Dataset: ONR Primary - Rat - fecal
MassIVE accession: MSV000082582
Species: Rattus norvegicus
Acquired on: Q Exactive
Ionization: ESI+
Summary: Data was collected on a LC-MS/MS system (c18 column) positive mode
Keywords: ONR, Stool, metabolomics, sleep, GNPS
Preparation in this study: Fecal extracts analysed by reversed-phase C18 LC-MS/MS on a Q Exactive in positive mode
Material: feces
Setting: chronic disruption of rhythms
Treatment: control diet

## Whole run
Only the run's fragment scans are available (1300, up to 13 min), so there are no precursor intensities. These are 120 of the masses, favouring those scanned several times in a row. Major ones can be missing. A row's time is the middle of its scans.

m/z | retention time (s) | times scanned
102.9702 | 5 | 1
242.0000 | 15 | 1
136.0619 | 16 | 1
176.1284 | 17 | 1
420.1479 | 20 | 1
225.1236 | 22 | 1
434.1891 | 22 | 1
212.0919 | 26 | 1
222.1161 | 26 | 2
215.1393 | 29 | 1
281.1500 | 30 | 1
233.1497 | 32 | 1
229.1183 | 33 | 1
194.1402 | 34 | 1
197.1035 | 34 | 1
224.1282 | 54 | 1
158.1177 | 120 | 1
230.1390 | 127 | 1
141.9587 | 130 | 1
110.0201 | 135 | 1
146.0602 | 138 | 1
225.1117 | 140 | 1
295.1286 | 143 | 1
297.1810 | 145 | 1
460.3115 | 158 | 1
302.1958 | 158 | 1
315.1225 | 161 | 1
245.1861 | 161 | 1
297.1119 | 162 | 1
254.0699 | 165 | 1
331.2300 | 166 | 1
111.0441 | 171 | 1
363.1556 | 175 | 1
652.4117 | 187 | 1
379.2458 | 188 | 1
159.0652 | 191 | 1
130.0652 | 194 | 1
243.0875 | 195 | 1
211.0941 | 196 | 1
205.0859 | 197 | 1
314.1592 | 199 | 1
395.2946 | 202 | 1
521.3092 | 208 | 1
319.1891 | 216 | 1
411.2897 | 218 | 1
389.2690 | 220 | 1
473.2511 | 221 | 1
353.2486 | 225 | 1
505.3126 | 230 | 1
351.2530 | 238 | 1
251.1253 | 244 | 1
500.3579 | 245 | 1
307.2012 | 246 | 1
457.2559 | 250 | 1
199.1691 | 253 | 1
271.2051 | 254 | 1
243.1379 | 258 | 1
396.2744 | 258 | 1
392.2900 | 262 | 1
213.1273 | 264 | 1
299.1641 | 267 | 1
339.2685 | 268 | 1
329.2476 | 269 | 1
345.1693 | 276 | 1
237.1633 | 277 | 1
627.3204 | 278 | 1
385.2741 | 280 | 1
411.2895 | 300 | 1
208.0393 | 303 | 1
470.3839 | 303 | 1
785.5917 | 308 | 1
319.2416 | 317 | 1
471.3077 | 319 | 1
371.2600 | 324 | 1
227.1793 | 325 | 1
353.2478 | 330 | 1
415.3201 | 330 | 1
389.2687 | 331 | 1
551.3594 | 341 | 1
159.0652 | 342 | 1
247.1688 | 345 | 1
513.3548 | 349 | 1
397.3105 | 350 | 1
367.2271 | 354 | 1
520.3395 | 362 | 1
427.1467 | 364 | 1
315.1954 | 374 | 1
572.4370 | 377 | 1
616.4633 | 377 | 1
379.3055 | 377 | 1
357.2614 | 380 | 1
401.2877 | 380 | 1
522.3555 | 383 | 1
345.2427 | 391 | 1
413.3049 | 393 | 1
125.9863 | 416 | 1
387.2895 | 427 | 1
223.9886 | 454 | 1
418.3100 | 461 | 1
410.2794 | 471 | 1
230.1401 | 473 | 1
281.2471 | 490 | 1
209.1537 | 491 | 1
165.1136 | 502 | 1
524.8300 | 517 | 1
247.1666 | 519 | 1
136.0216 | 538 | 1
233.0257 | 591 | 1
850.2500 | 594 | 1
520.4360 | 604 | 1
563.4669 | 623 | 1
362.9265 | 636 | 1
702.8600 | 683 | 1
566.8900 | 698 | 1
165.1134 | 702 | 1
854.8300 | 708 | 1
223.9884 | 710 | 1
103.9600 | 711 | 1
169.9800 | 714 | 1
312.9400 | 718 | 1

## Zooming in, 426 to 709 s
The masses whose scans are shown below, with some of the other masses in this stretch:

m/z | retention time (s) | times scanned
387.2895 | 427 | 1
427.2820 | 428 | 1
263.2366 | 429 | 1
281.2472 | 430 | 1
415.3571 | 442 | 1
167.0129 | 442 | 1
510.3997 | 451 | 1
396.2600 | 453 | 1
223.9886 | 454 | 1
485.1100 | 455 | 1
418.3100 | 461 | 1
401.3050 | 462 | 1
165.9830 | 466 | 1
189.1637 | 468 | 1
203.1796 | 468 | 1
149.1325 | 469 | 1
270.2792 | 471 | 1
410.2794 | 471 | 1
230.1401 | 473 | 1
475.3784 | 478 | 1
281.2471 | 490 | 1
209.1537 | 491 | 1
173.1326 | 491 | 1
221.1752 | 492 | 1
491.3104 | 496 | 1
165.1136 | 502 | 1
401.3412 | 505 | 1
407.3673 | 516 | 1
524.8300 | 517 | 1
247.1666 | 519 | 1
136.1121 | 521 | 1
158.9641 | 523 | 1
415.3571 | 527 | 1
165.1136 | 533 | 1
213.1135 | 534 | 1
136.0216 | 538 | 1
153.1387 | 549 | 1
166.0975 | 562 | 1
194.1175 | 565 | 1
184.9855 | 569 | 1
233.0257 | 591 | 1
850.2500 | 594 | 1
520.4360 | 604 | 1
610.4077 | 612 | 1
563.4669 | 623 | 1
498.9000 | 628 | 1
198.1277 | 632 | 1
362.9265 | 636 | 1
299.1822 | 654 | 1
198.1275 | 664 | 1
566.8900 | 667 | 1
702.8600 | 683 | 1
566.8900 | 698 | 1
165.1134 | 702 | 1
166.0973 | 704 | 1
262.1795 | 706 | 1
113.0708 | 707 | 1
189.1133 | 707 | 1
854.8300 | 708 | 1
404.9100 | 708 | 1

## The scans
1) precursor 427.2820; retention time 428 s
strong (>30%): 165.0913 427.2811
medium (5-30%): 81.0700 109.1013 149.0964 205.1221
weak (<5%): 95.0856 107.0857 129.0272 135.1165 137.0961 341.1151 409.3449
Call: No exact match. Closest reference: 5-[(Z)-12-(3,5-dihydroxyphenyl)dodec-8-enyl]benzene-1,3-diol, Oc1cc(O)cc(CCCC=CCCCCCCCc2cc(O)cc(O)c2)c1 ([M+H]+ 385.2373), shifted by +42.0470 (+C3H6). Ion C27H39O4+, neutral C27H38O4. The scaffold is a hypothesis.
Peak assignments: 427.2811 C27H39O4+ (precursor); 205.1221 C13H17O2+; 165.0913 C10H13O2+; 149.0964 C10H13O+; 137.0961 C9H13O+; 135.1165 C10H15+; 109.1013 C8H13+; 107.0857 C8H11+; 95.0856 C7H11+; 81.0700 C6H9+

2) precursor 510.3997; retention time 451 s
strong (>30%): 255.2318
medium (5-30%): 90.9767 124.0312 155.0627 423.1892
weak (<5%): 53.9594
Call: Tentative formulas, best first: C26H56NO8+ 0.16. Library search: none.

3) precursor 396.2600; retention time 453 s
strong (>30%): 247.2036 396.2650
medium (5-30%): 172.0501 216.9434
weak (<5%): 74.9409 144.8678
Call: No confident formula. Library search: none.

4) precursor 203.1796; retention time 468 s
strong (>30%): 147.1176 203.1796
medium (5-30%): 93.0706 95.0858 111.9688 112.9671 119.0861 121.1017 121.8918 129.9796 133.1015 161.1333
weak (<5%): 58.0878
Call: Composition C15H23+; not identified further. Confidence 1.00.
Peak assignments: 203.1796 C15H23+ (precursor); 161.1333 C12H17+ loss of C3H6; 147.1176 C11H15+ loss of C4H8; 133.1015 C10H13+ loss of C5H10; 121.1017 C9H13+ loss of C6H10; 119.0861 C9H11+ loss of C6H12; 95.0858 C7H11+; 93.0706 C7H9+

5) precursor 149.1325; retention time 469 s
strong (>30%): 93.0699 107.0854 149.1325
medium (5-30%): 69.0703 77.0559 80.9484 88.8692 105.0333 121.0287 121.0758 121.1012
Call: Composition C11H17+; not identified further. Confidence 1.00.
Peak assignments: 149.1325 C11H17+ (precursor); 121.1012 C9H13+ loss of C2H4; 107.0854 C8H11+ loss of C3H6; 93.0699 C7H9+ loss of C4H8; 69.0703 C5H9+ loss of C6H8

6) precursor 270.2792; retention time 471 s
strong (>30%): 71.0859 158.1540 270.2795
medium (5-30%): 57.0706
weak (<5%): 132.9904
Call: Ion C17H36NO+, likely [M+H]+ of C17H35NO; structure open. Confidence 0.97.
Chance of each structure for C17H35NO [M+H]+: N,N-bis(2-ethylhexyl)formamide, CCCCC(CC)CN(C=O)CC(CC)CCCC, p=0.28; N,N-dioctylformamide, CCCCCCCCN(C=O)CCCCCCCC, p=0.06; N-octylnonanamide, CCCCCCCCNC(=O)CCCCCCCC, p=0.04; something else, p=0.62
Peak assignments: 270.2795 C17H36NO+ (precursor); 158.1540 C9H20NO+; 71.0859 C5H11+; 57.0706 C4H9+

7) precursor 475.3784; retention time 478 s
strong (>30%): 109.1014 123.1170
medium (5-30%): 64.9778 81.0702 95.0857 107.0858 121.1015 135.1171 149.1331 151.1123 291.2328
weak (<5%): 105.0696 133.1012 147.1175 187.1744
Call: Composition C30H51O4+; not identified further. Confidence 0.98.
Peak assignments: 291.2328 C19H31O2+; 151.1123 C10H15O+; 149.1331 C11H17+; 147.1175 C11H15+; 135.1171 C10H15+; 133.1012 C10H13+; 123.1170 C9H15+; 121.1015 C9H13+; 109.1014 C8H13+; 107.0858 C8H11+; 105.0696 C8H9+; 95.0857 C7H11+; 81.0702 C6H9+

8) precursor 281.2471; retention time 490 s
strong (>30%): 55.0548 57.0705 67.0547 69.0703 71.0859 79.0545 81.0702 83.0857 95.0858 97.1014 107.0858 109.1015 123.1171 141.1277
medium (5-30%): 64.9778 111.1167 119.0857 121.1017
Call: Composition C18H33O2+; not identified further. Confidence 1.00. Likely class: Fatty Acyls.
Peak assignments: 141.1277 C9H17O+; 123.1171 C9H15+; 121.1017 C9H13+; 119.0857 C9H11+; 111.1167 C8H15+; 109.1015 C8H13+; 107.0858 C8H11+; 97.1014 C7H13+; 95.0858 C7H11+; 83.0857 C6H11+; 81.0702 C6H9+; 79.0545 C6H7+; 71.0859 C5H11+; 69.0703 C5H9+; 67.0547 C5H7+; 57.0705 C4H9+; 55.0548 C4H7+

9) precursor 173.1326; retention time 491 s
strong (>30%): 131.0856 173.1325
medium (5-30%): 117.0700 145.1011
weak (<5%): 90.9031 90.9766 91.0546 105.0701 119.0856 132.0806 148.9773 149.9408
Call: Composition C13H17+; not identified further. Confidence 0.99.
Peak assignments: 173.1325 C13H17+ (precursor); 145.1011 C11H13+ loss of C2H4; 131.0856 C10H11+ loss of C3H6; 119.0856 C9H11+ loss of C4H6; 117.0700 C9H9+ loss of C4H8; 105.0701 C8H9+ loss of C5H8; 91.0546 C7H7+ loss of C6H10

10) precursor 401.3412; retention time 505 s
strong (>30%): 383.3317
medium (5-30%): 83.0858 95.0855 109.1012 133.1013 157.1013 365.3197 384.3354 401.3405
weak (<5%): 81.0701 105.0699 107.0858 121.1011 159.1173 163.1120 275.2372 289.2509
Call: Composition C27H45O2+; not identified further. Confidence 1.00. Likely class: Steroids and steroid derivatives.
Peak assignments: 401.3405 C27H45O2+ (precursor); 383.3317 C27H43O+ loss of H2O; 365.3197 C27H41+ loss of 2 H2O; 275.2372 C19H31O+; 163.1120 C11H15O+; 159.1173 C12H15+; 157.1013 C12H13+; 133.1013 C10H13+; 121.1011 C9H13+; 109.1012 C8H13+; 107.0858 C8H11+; 105.0699 C8H9+; 95.0855 C7H11+; 83.0858 C6H11+; 81.0701 C6H9+

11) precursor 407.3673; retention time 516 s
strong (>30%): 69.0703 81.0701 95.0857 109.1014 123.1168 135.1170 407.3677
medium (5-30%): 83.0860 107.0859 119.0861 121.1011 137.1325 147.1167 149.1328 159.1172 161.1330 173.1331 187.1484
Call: Composition C30H47+; not identified further. Confidence 0.97.
Peak assignments: 407.3677 C30H47+ (precursor); 187.1484 C14H19+; 173.1331 C13H17+; 161.1330 C12H17+; 159.1172 C12H15+; 149.1328 C11H17+; 147.1167 C11H15+; 137.1325 C10H17+; 135.1170 C10H15+; 123.1168 C9H15+; 121.1011 C9H13+; 119.0861 C9H11+; 109.1014 C8H13+; 107.0859 C8H11+; 95.0857 C7H11+; 83.0860 C6H11+; 81.0701 C6H9+; 69.0703 C5H9+

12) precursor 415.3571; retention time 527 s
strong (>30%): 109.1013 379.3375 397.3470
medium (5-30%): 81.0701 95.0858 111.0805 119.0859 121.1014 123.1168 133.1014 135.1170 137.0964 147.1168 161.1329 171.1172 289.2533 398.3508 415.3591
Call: Ion C28H47O2+, likely [M+H]+ of C28H46O2; structure open. Confidence 0.88. Likely class: Steroids and steroid derivatives.
Peak assignments: 415.3591 C28H47O2+ (precursor); 397.3470 C28H45O+ loss of H2O; 379.3375 C28H43+ loss of 2 H2O; 289.2533 C20H33O+; 171.1172 C13H15+; 161.1329 C12H17+; 147.1168 C11H15+; 137.0964 C9H13O+; 135.1170 C10H15+; 133.1014 C10H13+; 123.1168 C9H15+; 121.1014 C9H13+; 119.0859 C9H11+; 111.0805 C7H11O+; 109.1013 C8H13+; 95.0858 C7H11+; 81.0701 C6H9+

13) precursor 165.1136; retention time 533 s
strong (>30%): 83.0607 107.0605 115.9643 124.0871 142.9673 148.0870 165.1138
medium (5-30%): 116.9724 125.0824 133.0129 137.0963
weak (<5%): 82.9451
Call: Composition C8H13N4+; not identified further. Confidence 1.00.
Peak assignments: 165.1138 C8H13N4+ (precursor); 148.0870 C8H10N3+ loss of NH3; 125.0824 C5H9N4+ loss of C3H4; 124.0871 C6H10N3+ loss of C2H3N; 107.0605 C6H7N2+ loss of C2H6N2; 83.0607 C4H7N2+ loss of C4H6N2

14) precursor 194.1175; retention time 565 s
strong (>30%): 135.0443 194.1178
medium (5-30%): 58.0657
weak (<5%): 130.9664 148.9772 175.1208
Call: Ion C11H16NO2+, likely [M+H]+ of C11H15NO2; structure open. Confidence 0.91.
Chance of each structure for C11H15NO2 [M+H]+: 1,3-Benzodioxolylbutanamine, CCC(N)Cc1ccc2c(c1)OCO2, p=0.12; CNC(C)Cc1cccc(C(=O)O)c1 (in silico), p=0.07; 3-[[ethyl(methyl)amino]methyl]benzoic acid, CCN(C)Cc1cccc(C(=O)O)c1, p=0.05; something else, p=0.76
Peak assignments: 194.1178 C11H16NO2+ (precursor); 135.0443 C8H7O2+ loss of C3H9N; 58.0657 C3H8N+

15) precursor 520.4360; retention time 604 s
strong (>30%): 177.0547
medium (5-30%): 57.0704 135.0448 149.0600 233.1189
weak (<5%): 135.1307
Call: Ion C32H58NO4+, likely [M+NH4]+ of C32H54O4; structure open. Confidence 0.99.
Peak assignments: 177.0547 C10H9O3+; 149.0600 C9H9O2+; 135.0448 C8H7O2+; 57.0704 C4H9+

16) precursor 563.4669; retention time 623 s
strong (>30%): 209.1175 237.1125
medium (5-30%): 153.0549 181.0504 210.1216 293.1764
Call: Composition C35H63O5+; not identified further. Confidence 0.98.
Peak assignments: 293.1764 C17H25O4+; 237.1125 C13H17O4+; 209.1175 C12H17O3+; 181.0504 C9H9O4+; 153.0549 C8H9O3+

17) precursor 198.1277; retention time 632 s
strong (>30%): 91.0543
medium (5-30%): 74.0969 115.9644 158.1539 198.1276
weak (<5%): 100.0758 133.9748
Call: Composition C14H16N+; not identified further. Confidence 1.00. Likely class: Benzene and substituted derivatives.
Peak assignments: 198.1276 C14H16N+ (precursor); 91.0543 C7H7+

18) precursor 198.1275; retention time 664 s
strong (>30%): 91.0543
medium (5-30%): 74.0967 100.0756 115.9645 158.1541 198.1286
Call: Composition C14H16N+; not identified further. Confidence 1.00. Likely class: Benzene and substituted derivatives.
Peak assignments: 198.1286 C14H16N+ (precursor); 91.0543 C7H7+

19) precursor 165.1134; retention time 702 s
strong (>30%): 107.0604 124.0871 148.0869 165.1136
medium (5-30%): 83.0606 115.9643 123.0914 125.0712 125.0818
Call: Composition C8H13N4+; not identified further. Confidence 1.00.
Peak assignments: 165.1136 C8H13N4+ (precursor); 148.0869 C8H10N3+ loss of NH3; 125.0818 C5H9N4+ loss of C3H4; 124.0871 C6H10N3+ loss of C2H3N; 123.0914 C7H11N2+ loss of CH2N2; 107.0604 C6H7N2+ loss of C2H6N2; 83.0606 C4H7N2+ loss of C4H6N2

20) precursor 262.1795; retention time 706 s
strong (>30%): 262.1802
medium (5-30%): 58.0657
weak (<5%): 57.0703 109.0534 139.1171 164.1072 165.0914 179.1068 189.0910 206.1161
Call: Composition C16H24NO2+; not identified further. Confidence 1.00.
Peak assignments: 262.1802 C16H24NO2+ (precursor); 189.0910 C12H13O2+ loss of C4H11N; 179.1068 C11H15O2+ loss of C5H9N; 165.0914 C10H13O2+ loss of C6H11N; 164.1072 C10H14NO+ loss of C6H10O; 58.0657 C3H8N+; 57.0703 C4H9+

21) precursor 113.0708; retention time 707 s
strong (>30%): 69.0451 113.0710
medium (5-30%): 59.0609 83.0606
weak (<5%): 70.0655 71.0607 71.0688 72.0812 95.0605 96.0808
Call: Ion C5H9N2O+, likely [M+H]+ of C5H8N2O; structure open. Confidence 0.90.
Chance of each structure for C5H8N2O [M+H]+: OCCn1ccnc1, p=0.18; something else, p=0.82
Peak assignments: 113.0710 C5H9N2O+ (precursor); 95.0605 C5H7N2+ loss of H2O; 83.0606 C4H7N2+ loss of CH2O; 71.0607 C3H7N2+ loss of C2H2O; 70.0655 C4H8N+ loss of HNCO; 69.0451 C3H5N2+ loss of C2H4O; 59.0609 C2H7N2+ loss of C3H2O

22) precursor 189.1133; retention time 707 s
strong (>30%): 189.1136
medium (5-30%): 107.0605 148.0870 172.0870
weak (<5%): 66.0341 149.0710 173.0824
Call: Composition C10H13N4+; not identified further. Confidence 0.99.
Peak assignments: 189.1136 C10H13N4+ (precursor); 173.0824 C9H9N4+ loss of CH4; 172.0870 C10H10N3+ loss of NH3; 148.0870 C8H10N3+ loss of C2H3N; 107.0605 C6H7N2+ loss of C4H6N2; 66.0341 C4H4N+

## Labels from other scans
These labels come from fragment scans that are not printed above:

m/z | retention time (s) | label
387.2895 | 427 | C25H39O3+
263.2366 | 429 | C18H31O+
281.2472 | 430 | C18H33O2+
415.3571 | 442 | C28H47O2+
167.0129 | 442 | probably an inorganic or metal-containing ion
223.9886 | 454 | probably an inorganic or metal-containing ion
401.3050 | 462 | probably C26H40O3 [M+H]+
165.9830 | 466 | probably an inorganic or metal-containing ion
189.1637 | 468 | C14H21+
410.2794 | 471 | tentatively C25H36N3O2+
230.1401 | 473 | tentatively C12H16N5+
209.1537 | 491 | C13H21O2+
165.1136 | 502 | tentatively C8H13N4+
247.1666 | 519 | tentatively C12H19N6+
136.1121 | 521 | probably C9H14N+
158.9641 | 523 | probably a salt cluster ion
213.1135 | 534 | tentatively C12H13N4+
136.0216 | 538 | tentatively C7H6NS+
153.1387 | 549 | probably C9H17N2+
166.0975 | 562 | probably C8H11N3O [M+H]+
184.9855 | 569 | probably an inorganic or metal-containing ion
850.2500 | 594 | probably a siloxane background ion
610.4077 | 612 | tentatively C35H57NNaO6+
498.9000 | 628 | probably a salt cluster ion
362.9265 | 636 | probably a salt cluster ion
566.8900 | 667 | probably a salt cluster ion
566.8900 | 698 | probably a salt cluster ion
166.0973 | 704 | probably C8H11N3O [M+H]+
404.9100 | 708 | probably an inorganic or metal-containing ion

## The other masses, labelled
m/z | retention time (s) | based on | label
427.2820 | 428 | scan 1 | probably C27H38O4 [M+H]+
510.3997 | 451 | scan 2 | no label
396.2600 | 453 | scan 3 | no label
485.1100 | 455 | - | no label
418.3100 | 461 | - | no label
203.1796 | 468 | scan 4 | C15H23+
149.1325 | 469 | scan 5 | C11H17+
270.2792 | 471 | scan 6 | probably C17H35NO [M+H]+
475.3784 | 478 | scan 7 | C30H51O4+
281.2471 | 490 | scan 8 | C18H33O2+
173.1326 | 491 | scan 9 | C13H17+
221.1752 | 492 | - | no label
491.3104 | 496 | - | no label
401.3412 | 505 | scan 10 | C27H45O2+
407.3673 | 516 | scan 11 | C30H47+
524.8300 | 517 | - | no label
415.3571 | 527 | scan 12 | probably C28H46O2 [M+H]+
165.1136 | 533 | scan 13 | C8H13N4+
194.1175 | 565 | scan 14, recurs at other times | probably C11H15NO2 [M+H]+ (perhaps background, or a peak's tail)
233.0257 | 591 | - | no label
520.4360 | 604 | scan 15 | probably C32H54O4 [M+NH4]+
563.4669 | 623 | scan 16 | C35H63O5+
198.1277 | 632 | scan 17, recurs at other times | C14H16N+ (perhaps background, or a peak's tail)
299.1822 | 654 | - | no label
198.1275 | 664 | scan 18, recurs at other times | C14H16N+ (perhaps background, or a peak's tail)
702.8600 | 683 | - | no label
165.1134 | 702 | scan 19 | C8H13N4+
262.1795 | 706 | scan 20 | C16H24NO2+
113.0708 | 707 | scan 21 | probably C5H8N2O [M+H]+
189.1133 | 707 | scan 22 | C10H13N4+
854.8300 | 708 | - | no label